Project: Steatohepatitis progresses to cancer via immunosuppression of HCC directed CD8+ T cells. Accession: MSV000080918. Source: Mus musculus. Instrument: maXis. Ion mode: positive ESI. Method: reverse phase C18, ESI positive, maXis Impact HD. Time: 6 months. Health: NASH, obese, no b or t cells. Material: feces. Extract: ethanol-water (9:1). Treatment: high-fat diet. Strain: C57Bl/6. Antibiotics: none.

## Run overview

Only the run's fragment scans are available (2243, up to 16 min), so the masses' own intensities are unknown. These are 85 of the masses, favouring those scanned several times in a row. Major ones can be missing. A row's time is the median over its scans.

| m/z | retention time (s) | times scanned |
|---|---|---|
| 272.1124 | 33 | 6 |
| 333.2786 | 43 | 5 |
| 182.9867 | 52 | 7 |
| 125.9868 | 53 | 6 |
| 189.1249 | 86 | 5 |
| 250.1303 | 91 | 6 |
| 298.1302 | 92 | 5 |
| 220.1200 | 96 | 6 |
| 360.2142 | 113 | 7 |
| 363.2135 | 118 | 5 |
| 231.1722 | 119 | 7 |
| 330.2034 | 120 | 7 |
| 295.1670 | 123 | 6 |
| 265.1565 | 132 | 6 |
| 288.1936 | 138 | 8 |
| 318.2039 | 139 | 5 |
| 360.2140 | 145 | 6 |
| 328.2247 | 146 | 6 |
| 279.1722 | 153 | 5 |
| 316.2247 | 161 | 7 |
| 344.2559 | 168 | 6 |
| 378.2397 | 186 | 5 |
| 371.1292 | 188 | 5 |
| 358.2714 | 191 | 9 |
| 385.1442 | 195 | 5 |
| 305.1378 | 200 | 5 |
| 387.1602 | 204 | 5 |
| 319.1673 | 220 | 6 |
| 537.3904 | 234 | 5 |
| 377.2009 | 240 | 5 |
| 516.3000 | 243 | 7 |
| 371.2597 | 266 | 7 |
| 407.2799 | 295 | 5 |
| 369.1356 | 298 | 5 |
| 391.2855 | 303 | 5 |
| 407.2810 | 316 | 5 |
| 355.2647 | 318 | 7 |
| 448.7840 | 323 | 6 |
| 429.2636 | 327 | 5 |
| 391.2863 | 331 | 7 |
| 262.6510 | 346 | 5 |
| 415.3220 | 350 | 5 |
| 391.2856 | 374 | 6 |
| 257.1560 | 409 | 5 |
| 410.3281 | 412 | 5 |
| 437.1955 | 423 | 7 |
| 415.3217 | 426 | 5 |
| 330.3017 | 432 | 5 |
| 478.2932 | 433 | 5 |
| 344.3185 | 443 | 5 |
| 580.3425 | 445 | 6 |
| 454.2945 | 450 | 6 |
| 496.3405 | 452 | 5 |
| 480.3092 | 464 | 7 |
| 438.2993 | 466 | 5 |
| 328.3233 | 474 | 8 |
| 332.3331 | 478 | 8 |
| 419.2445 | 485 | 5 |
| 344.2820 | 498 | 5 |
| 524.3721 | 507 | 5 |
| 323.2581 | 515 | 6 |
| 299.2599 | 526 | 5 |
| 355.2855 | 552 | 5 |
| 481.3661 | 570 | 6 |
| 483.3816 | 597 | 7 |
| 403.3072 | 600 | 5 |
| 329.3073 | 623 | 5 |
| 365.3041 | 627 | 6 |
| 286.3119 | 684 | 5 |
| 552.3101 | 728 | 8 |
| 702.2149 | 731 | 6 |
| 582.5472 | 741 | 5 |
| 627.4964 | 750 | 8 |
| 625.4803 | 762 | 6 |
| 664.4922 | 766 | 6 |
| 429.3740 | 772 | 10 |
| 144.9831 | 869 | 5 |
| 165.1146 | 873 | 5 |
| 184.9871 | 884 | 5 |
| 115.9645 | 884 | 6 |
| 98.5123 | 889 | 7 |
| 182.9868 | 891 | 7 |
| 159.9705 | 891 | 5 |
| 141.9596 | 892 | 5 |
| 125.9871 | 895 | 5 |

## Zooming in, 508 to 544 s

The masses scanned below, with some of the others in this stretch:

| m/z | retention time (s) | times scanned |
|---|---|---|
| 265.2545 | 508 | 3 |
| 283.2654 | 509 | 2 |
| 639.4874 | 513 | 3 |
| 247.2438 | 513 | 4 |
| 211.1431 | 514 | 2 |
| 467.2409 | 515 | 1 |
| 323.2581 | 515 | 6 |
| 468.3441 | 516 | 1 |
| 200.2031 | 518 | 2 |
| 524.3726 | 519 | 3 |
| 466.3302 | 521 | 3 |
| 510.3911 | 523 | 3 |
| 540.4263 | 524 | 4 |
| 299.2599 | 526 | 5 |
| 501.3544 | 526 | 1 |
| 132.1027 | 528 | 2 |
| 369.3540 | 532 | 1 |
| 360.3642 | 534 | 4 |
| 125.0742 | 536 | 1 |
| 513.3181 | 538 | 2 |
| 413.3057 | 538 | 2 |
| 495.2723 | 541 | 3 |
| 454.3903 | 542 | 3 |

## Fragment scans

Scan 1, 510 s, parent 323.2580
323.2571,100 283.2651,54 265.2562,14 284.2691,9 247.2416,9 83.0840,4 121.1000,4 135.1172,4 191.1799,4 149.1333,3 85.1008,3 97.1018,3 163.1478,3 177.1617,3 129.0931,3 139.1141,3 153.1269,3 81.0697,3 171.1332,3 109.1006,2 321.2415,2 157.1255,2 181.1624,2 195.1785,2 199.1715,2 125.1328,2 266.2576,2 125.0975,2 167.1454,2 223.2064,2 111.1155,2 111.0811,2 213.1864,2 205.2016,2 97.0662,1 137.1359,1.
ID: Best ion formula, uncertain: C18H36NaO3+.
Annotated peaks:
  323.2571 C18H36NaO3+ precursor
  283.2651 C18H35O2+
  163.1478 C12H19+
  153.1269 C10H17O+
  149.1333 C11H17+
  135.1172 C10H15+
  109.1006 C8H13+
  97.1018 C7H13+
  85.1008 C6H13+
  83.0840 C6H11+
  81.0697 C6H9+

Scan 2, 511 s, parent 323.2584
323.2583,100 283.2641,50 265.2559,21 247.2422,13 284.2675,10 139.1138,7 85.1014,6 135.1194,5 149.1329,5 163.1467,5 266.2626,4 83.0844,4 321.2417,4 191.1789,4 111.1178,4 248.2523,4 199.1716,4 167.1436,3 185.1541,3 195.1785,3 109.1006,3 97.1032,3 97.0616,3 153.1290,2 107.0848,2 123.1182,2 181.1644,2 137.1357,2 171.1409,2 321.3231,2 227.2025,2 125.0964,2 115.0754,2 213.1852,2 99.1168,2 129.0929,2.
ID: Best ion formula, uncertain: C18H36NaO3+.
Annotated peaks:
  323.2583 C18H36NaO3+ precursor
  283.2641 C18H35O2+
  227.2025 C14H27O2+
  185.1541 C11H21O2+
  167.1436 C11H19O+
  153.1290 C10H17O+
  149.1329 C11H17+
  125.0964 C8H13O+
  123.1182 C9H15+
  111.1178 C8H15+
  109.1006 C8H13+
  97.0616 C4H10NaO+
  85.1014 C6H13+
  83.0844 C6H11+

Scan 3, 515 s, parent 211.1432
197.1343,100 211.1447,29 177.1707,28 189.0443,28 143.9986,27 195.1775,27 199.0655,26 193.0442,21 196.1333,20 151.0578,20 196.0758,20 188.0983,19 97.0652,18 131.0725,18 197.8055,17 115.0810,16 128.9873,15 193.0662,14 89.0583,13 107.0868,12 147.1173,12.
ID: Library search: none. No formula scored well. Small ions: 107.0868 C8H11+, 89.0583 C4H9O2+.

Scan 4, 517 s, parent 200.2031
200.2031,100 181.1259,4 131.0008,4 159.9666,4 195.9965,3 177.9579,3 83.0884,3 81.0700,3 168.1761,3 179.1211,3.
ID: Best ion formula, uncertain: C12H26NO+. This scan alone may not settle the call.

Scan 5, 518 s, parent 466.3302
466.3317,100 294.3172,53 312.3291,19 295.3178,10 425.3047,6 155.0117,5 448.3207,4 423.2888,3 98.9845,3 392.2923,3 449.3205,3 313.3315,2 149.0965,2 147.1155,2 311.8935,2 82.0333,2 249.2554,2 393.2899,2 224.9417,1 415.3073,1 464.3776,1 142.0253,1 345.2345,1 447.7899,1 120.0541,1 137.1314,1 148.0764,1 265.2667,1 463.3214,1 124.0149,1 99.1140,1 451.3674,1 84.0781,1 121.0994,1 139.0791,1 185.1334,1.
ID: Ion C23H49NO6P+, likely [M+H]+ of C23H48NO6P; structure open. Class: Glycerophospholipids.
Structure candidates for C23H48NO6P [M+H]+, most likely first:
  CCCCCCCCC=CCCCCCCCCNCCOP(=O)(O)OCC(O)CO (in silico): 0.09
  not listed: 0.91
Annotated peaks:
  466.3317 C23H49NO6P+ precursor
  448.3207 C23H47NO5P+
  425.3047 C21H46O6P+
  423.2888 C21H44O6P+
  392.2923 C20H43NO4P+
  312.3291 C20H42NO+
  294.3172 C20H40N+
  98.9845 H4O4P+

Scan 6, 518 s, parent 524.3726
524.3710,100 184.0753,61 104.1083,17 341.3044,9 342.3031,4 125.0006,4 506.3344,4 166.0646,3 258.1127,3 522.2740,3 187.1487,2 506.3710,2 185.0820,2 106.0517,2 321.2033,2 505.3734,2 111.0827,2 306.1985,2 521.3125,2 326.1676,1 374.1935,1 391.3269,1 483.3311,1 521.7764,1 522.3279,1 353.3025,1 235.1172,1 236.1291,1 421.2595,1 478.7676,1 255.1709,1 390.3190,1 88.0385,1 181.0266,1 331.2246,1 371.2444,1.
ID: LPC 18:0, C26H54NO7P, [M+H]+; lysophosphatidylcholine by its class-specific fragments.
Annotated peaks:
  524.3710 C26H55NO7P+ precursor
  342.3031 C20H40NO3+
  341.3044 C21H41O3+
  184.0753 C12H10NO+
  166.0646 C12H8N+
  125.0006 C2H6O4P+
  104.1083 C5H14NO+

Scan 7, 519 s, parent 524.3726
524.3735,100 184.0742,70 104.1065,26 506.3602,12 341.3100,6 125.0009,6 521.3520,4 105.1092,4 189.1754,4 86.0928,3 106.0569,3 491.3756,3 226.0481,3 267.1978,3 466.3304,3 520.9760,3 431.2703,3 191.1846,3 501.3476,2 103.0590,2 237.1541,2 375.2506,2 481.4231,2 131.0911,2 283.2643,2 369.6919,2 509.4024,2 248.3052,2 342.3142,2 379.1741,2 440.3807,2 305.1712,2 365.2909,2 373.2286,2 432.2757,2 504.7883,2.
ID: Level 3: LPC 18:0 | C26H54NO7P | [M+H]+.
Annotated peaks:
  524.3735 C26H55NO7P+ precursor
  506.3602 C26H53NO6P+
  466.3304 C23H49NO6P+
  125.0009 C2H6O4P+
  104.1065 C5H14NO+

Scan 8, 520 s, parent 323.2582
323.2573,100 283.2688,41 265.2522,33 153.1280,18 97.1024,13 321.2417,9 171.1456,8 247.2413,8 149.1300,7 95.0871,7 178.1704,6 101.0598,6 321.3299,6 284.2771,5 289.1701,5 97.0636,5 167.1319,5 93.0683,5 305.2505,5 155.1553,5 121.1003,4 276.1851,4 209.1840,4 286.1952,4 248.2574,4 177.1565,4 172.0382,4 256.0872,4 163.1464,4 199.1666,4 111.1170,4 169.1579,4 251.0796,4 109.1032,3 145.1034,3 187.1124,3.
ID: Best ion formula, uncertain: C20H35O3+.
Structure candidates for C20H34O3 [M+H]+, most likely first:
  oxiren-2-yl (Z)-octadec-9-enoate, CCCCCCCCC=CCCCCCCCC(=O)OC1=CO1: 0.09
  3-hexadec-12-enyloxolane-2,5-dione, CCCC=CCCCCCCCCCCCC1CC(=O)OC1=O: 0.05
  3-[(E)-hexadec-1-enyl]oxolane-2,5-dione, CCCCCCCCCCCCCCC=CC1CC(=O)OC1=O: 0.05
  3-hexadec-13-enyloxolane-2,5-dione, CCC=CCCCCCCCCCCCCC1CC(=O)OC1=O: 0.05
  3-hexadec-14-enyloxolane-2,5-dione, CC=CCCCCCCCCCCCCCC1CC(=O)OC1=O: 0.04
  not listed: 0.72
Annotated peaks:
  323.2573 C20H35O3+ precursor
  305.2505 C20H33O2+
  265.2522 C18H33O+
  247.2413 C18H31+
  169.1579 C11H21O+
  163.1464 C12H19+
  153.1280 C10H17O+
  121.1003 C9H13+
  111.1170 C8H15+
  101.0598 C5H9O2+
  97.1024 C7H13+
  97.0636 C6H9O+
  95.0871 C7H11+
  93.0683 C7H9+

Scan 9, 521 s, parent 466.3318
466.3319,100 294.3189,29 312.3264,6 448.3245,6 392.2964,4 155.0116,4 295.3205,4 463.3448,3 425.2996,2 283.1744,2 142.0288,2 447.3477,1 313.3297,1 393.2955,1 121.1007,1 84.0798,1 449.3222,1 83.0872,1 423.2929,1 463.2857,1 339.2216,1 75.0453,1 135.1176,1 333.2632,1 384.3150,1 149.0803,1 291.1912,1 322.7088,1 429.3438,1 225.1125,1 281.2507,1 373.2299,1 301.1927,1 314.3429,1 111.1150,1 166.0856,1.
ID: Ion C23H49NO6P+, likely [M+H]+ of C23H48NO6P; structure open.

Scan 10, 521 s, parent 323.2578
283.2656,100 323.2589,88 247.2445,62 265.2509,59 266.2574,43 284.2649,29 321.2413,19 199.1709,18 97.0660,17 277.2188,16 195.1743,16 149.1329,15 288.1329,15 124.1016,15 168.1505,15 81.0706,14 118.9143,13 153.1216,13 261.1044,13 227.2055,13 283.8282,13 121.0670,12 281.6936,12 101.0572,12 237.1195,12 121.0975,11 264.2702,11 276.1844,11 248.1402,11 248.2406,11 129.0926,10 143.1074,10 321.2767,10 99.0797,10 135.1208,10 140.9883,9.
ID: Composition C20H35O3+; not identified further.
Annotated peaks:
  323.2589 C20H35O3+ precursor
  277.2188 C18H29O2+
  265.2509 C18H33O+
  247.2445 C18H31+
  199.1709 C12H23O2+
  195.1743 C13H23O+
  149.1329 C11H17+
  143.1074 C8H15O2+
  129.0926 C7H13O2+
  99.0797 C6H11O+
  97.0660 C6H9O+
  81.0706 C6H9+

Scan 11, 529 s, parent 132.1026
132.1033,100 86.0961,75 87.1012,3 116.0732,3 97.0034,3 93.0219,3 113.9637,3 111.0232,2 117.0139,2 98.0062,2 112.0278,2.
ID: Tentatively Leucine, CC(C)CC(N)C(=O)O or a related isomer (C6H13NO2, [M+H]+). Class: Carboxylic acids and derivatives. This scan alone may not settle the call.
Annotated peaks:
  132.1033 C6H14NO2+ precursor
  86.0961 C5H12N+

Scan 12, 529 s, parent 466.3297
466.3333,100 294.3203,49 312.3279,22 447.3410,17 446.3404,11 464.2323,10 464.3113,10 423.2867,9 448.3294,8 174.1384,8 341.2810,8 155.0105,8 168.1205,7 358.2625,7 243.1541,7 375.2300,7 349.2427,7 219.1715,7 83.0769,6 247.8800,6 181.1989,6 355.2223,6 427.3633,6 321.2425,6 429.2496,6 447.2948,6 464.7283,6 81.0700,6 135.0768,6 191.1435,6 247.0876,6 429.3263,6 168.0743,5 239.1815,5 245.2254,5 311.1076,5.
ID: Composition C23H49NO6P+; not identified further. This scan alone may not settle the call.

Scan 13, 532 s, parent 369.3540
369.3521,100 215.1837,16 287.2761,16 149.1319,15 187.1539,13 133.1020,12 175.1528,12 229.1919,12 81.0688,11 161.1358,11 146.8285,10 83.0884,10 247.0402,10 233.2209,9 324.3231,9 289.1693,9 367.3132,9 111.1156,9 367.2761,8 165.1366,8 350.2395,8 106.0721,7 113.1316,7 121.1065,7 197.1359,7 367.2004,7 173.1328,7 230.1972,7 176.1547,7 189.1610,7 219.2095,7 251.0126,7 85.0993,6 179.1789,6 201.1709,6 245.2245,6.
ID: Best ion formula, uncertain: C27H45+. This scan alone may not settle the call.

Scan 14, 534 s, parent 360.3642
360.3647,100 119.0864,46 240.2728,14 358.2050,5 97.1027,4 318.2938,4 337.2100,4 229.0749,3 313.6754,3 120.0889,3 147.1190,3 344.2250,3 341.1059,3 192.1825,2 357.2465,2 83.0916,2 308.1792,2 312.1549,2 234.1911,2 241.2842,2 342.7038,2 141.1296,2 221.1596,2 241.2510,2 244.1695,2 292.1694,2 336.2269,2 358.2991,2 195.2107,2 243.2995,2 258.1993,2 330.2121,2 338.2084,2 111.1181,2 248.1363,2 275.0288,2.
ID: Best ion formula, uncertain: C25H46N+. This scan alone may not settle the call.
Annotated peaks:
  360.3647 C25H46N+ precursor
  195.2107 C14H27+
  119.0864 C9H11+
  97.1027 C7H13+

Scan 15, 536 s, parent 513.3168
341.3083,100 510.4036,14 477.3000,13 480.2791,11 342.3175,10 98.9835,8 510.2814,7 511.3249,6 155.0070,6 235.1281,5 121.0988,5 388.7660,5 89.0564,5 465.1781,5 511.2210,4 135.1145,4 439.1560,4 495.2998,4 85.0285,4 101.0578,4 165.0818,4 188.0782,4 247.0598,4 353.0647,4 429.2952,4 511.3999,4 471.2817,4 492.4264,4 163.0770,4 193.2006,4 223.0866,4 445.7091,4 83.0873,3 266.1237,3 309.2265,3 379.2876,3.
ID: A weak lead: LPG 18:0, C24H49O9P, [M+H]+.
Annotated peaks:
  477.3000 C24H46O7P+
  341.3083 C21H41O3+
  98.9835 H4O4P+

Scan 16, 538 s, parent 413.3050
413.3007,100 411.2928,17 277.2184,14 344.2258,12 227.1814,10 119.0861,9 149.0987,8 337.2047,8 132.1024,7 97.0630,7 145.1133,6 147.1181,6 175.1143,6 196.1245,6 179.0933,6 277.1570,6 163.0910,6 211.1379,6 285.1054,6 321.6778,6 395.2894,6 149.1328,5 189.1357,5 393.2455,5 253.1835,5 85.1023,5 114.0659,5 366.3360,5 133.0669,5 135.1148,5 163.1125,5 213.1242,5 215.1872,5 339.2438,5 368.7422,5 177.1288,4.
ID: Best ion formula, uncertain: C27H41O3+.

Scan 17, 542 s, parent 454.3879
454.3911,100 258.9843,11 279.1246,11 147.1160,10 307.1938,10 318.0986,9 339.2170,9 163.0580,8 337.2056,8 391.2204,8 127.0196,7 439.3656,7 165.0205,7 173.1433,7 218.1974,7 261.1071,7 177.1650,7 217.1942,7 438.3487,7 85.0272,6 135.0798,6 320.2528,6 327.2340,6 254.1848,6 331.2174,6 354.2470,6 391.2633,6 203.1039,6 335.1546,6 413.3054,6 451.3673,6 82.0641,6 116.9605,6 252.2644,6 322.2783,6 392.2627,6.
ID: Composition C27H52NO4+; not identified further. This scan alone may not settle the call.

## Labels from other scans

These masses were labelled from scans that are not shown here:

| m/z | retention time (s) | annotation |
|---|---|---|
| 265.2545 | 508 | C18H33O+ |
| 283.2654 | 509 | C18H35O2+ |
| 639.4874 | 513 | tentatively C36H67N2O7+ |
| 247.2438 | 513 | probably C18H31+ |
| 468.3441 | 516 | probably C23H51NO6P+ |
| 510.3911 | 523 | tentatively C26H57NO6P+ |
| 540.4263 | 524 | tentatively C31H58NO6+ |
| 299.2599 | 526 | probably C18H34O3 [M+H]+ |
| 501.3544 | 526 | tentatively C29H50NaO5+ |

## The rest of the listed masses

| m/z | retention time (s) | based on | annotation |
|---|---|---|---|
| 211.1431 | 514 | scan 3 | unlabelled |
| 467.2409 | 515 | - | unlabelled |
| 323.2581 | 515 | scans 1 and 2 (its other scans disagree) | tentatively C18H36NaO3+ |
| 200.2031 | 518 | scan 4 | tentatively C12H26NO+ |
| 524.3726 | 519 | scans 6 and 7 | LPC 18:0, C26H54NO7P [M+H]+ |
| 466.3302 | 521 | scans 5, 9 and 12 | probably C23H48NO6P [M+H]+ |
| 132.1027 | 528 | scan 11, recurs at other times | tentatively Leucine or an isomer, C6H13NO2 [M+H]+ (perhaps background, or a peak's tail) |
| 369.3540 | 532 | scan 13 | tentatively C27H45+ |
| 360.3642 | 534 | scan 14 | tentatively C25H46N+ |
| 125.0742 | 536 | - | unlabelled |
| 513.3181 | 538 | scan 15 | tentatively LPG 18:0, C24H49O9P [M+H]+ |
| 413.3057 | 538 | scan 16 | tentatively C27H41O3+ |
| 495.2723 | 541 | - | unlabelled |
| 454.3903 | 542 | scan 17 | probably C27H52NO4+ |